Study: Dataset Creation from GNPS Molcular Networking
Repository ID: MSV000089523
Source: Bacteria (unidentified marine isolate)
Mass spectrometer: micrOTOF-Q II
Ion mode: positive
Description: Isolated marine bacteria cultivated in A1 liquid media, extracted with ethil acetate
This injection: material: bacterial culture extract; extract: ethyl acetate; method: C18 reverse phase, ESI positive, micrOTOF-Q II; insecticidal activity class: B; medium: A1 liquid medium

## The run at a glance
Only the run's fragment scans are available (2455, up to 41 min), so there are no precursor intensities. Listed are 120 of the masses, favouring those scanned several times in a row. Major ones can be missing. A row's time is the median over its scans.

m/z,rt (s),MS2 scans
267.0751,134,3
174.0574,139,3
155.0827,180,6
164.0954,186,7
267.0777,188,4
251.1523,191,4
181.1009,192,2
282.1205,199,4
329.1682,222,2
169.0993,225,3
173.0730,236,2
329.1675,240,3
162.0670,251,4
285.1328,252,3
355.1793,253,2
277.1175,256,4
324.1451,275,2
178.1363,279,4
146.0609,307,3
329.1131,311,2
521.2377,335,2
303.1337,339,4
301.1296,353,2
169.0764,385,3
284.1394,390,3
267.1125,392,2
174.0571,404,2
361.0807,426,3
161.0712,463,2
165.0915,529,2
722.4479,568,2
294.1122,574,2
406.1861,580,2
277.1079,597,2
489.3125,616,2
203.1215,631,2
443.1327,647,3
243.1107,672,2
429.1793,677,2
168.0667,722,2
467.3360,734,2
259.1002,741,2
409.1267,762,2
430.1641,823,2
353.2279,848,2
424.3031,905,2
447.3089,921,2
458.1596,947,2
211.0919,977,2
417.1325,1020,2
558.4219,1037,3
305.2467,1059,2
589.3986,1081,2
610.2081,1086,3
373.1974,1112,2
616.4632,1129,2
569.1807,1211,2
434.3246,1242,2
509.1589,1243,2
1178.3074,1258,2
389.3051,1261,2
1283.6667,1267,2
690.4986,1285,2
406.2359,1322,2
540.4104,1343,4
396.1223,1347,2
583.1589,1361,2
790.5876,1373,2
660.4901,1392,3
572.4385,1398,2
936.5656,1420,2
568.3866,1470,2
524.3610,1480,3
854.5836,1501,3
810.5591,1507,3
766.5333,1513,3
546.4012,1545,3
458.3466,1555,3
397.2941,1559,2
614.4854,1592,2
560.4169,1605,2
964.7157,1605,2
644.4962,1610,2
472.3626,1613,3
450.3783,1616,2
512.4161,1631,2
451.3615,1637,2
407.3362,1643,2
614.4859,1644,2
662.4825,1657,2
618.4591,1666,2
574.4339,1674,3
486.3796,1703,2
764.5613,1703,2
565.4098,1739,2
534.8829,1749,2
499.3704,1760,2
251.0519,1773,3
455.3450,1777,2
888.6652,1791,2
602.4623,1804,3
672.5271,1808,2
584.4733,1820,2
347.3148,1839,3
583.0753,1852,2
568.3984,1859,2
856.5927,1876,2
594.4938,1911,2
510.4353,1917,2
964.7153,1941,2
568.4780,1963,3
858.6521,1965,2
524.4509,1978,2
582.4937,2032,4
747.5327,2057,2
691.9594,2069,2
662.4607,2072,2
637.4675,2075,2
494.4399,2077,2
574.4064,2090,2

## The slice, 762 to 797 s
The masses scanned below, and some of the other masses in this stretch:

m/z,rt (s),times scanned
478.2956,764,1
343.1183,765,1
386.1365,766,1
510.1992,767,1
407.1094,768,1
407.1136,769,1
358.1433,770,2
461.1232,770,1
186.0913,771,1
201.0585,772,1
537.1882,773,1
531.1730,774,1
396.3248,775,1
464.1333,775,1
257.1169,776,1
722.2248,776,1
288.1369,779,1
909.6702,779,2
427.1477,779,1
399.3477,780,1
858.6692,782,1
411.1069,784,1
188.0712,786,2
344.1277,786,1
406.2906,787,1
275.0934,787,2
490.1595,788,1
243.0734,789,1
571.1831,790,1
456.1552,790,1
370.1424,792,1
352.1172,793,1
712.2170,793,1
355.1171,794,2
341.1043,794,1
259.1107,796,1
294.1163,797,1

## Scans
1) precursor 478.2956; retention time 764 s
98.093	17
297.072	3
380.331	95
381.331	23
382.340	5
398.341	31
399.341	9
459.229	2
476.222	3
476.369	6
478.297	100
Ion formula probably C27H44NO4S+. Estimated probability 0.63. Likely class: Steroids and steroid derivatives.
Peak assignments:
  380.331 C27H42N+ (loss of H2O4S)
  398.341 C27H44NO+ (loss of SO3)
  478.297 C27H44NO4S+ precursor

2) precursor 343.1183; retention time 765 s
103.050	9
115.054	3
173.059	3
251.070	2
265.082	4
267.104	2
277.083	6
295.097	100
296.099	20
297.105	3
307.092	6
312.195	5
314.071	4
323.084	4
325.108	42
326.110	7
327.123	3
Likely formula C19H18O6 ([M+H]+, ion C19H19O6+). Estimated probability 0.82.
Peak assignments:
  277.083 C18H13O3+
  295.097 C18H15O4+ (loss of CH4O2)
  307.092 C19H15O4+ (loss of 2 H2O)
  325.108 C19H17O5+ (loss of H2O)

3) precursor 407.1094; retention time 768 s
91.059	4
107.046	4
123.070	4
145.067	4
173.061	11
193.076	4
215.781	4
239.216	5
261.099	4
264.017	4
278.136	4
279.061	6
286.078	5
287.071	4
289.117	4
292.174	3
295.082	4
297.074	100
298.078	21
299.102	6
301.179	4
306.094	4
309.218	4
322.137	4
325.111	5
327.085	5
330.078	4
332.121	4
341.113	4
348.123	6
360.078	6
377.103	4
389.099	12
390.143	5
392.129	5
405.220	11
Neutral losses: H2O to 389.099. Formula candidates: C19H23N2O4S2+, score 0.11.

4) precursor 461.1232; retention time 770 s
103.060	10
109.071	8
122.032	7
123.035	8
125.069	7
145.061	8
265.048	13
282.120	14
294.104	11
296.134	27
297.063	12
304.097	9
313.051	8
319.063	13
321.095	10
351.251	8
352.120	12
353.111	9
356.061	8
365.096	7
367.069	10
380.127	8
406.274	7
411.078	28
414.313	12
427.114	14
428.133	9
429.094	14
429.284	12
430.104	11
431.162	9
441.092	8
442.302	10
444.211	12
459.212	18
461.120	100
Neutral losses: CH4O to 429.094.

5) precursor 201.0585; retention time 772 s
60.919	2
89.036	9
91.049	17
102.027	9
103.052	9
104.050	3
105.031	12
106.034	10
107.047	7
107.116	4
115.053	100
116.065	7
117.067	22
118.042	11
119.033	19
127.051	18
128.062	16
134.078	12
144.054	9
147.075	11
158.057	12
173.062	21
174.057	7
Neutral losses: CO to 173.062.

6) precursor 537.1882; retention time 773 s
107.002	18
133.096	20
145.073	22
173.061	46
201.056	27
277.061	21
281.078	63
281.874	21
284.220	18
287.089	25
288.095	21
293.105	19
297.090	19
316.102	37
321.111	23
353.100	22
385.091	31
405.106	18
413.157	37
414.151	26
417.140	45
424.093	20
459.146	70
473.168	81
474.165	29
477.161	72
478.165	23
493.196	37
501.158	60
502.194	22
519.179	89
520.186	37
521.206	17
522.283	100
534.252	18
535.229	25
Neutral losses: CO2 to 493.196, C2H4O2 to 477.161, CH2O2 + H2O to 473.168.

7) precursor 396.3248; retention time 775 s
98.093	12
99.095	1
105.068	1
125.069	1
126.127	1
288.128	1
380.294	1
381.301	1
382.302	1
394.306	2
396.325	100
Likely formula C27H41NO ([M+H]+, ion C27H42NO+).

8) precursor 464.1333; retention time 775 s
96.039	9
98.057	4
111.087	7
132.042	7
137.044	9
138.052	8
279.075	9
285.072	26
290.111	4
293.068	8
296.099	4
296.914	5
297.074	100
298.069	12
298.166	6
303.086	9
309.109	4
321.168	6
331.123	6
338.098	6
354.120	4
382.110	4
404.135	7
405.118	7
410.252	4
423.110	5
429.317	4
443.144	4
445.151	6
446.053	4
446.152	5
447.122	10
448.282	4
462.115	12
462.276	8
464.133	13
Formula candidates: C23H23NNaO8+, score 0.09.

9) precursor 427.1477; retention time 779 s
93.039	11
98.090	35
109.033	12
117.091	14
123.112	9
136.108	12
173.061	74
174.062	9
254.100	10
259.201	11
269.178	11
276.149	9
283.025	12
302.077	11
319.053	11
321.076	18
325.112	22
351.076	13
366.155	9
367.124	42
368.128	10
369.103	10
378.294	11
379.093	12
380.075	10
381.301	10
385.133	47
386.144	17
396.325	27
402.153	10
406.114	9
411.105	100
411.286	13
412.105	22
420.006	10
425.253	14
Neutral losses: C2H2O to 385.133, C2H4O2 to 367.124.

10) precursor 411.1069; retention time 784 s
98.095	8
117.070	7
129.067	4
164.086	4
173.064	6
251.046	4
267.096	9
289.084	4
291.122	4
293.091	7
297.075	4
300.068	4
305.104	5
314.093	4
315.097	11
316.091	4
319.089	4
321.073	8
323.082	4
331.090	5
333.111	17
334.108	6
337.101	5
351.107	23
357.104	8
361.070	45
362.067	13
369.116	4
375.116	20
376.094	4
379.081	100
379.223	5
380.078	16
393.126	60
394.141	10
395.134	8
Neutral losses: CH4O to 379.081. Fragments with one fitting formula: 98.095 C6H12N+.

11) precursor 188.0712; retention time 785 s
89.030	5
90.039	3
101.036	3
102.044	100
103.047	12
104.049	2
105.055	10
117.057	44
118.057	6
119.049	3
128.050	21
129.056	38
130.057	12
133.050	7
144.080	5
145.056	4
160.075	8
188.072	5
Ion formula probably C11H10NO2+. This spectrum alone may not be enough to confirm it. Estimated probability 0.53.
Peak assignments:
  128.050 C9H6N+ (loss of C2H4O2)
  144.080 C10H10N+ (loss of CO2)
  160.075 C10H10NO+ (loss of CO)

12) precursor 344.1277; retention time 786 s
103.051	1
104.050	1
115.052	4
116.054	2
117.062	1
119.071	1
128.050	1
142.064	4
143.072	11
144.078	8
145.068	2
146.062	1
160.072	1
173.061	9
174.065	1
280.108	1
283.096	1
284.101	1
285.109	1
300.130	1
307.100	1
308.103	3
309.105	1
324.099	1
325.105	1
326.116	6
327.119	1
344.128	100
Neutral losses: H2O to 326.116, 2 H2O to 308.103. Fragments with one fitting formula: 104.050 C7H6N+. Formula candidates: C14H22N3O5S+, score 0.35.

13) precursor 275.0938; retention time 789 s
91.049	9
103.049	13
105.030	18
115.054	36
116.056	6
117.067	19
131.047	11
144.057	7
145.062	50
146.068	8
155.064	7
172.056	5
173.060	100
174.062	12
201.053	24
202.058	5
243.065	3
Ion formula probably C15H15O5+. Estimated probability 0.59.
Peak assignments:
  115.054 C9H7+
  131.047 C9H7O+
  145.062 C10H9O+
  173.060 C11H9O2+
  201.053 C12H9O3+ (loss of C3H6O2)

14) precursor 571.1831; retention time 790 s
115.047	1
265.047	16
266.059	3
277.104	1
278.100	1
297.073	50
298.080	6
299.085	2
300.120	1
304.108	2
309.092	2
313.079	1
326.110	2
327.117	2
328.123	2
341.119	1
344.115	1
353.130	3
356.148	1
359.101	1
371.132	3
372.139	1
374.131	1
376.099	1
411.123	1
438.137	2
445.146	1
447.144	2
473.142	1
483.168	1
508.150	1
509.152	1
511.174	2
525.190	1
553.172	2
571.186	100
Formula candidates: C30H27N4O8+, score 0.14.

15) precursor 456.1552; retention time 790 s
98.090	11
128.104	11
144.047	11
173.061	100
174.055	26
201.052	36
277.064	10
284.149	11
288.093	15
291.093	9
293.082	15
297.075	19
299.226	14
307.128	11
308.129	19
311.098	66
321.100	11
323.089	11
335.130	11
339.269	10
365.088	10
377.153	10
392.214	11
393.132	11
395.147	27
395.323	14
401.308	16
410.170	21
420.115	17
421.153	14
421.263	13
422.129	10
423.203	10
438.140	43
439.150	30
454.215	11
Neutral losses: H2O to 438.140, C3H9NO2 to 365.088. Formula candidates: C24H27NO6P+, score 0.09.

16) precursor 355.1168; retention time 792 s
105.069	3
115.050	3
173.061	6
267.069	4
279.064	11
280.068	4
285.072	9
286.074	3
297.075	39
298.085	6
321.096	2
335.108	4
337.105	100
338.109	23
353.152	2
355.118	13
Likely formula C20H18O6 ([M+H]+, ion C20H19O6+). Estimated probability 0.82.
Peak assignments:
  173.061 C11H9O2+
  279.064 C17H11O4+ (loss of C3H8O2)
  285.072 C16H13O5+ (loss of C4H6O)
  297.075 C17H13O5+ (loss of C3H6O)
  337.105 C20H17O5+ (loss of H2O)
  355.118 C20H19O6+ precursor
Candidates for C20H18O6 [M+H]+, with the chance of each:
  Chaetoxanthone B, COc1cccc2oc3cc4c(c(O)c3c(=O)c12)C1CCCC(C)(O4)O1 (14%)
  CC(C)(O)C1Oc2ccc(-c3coc4cc(O)ccc4c3=O)cc2C1O (3%)
  none of these (83%)

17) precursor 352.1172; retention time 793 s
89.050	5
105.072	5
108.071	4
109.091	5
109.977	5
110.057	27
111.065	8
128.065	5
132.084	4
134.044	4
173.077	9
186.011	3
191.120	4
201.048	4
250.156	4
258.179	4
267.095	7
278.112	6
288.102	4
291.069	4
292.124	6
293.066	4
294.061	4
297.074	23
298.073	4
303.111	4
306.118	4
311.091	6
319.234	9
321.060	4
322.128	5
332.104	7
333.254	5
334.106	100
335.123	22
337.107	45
Neutral losses: H2O to 334.106. Formula candidates: C12H22N3O7S+, score 0.15.

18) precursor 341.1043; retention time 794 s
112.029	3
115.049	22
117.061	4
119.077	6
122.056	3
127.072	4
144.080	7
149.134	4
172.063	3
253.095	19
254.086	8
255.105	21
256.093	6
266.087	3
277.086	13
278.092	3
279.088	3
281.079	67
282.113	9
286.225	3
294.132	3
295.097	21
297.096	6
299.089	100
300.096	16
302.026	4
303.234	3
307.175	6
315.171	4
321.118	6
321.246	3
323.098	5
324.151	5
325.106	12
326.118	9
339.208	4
Ion formula probably C19H17O6+. Estimated probability 0.52.
Peak assignments:
  277.086 C18H13O3+ (loss of CH2O2 + H2O)
  281.079 C17H13O4+ (loss of C2H4O2)
  295.097 C18H15O4+ (loss of CH2O2)
  299.089 C17H15O5+ (loss of C2H2O)

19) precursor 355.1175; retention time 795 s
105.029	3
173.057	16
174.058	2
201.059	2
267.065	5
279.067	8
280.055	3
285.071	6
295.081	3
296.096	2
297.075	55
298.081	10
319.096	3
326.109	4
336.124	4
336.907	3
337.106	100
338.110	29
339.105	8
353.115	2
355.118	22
Likely formula C20H18O6 ([M+H]+, ion C20H19O6+). Estimated probability 0.83.
Peak assignments:
  173.057 C11H9O2+
  267.065 C16H11O4+ (loss of C4H8O2)
  285.071 C16H13O5+ (loss of C4H6O)
  297.075 C17H13O5+ (loss of C3H6O)
  337.106 C20H17O5+ (loss of H2O)
  355.118 C20H19O6+ precursor
Candidates for C20H18O6 [M+H]+, with the chance of each:
  Chaetoxanthone B, COc1cccc2oc3cc4c(c(O)c3c(=O)c12)C1CCCC(C)(O4)O1 (14%)
  none of these (86%)

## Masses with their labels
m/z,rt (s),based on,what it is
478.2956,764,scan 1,tentatively C27H44NO4S+
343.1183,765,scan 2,probably C19H18O6 [M+H]+
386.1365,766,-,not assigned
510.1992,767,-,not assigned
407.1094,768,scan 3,not assigned
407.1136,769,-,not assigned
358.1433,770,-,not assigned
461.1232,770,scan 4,not assigned
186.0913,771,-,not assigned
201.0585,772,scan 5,not assigned
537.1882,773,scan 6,not assigned
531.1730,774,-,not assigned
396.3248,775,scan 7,probably C27H41NO [M+H]+
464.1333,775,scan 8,not assigned
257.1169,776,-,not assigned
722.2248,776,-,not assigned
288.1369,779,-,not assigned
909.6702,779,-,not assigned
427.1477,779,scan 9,not assigned
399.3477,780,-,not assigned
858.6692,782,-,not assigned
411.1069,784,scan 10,not assigned
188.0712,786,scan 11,tentatively C11H10NO2+
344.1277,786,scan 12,not assigned
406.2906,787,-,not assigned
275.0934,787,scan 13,tentatively C15H15O5+
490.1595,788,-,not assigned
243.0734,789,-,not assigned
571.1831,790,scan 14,not assigned
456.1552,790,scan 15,not assigned
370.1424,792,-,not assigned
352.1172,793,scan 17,not assigned
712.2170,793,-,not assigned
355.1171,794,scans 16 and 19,probably C20H18O6 [M+H]+
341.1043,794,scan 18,tentatively C19H17O6+
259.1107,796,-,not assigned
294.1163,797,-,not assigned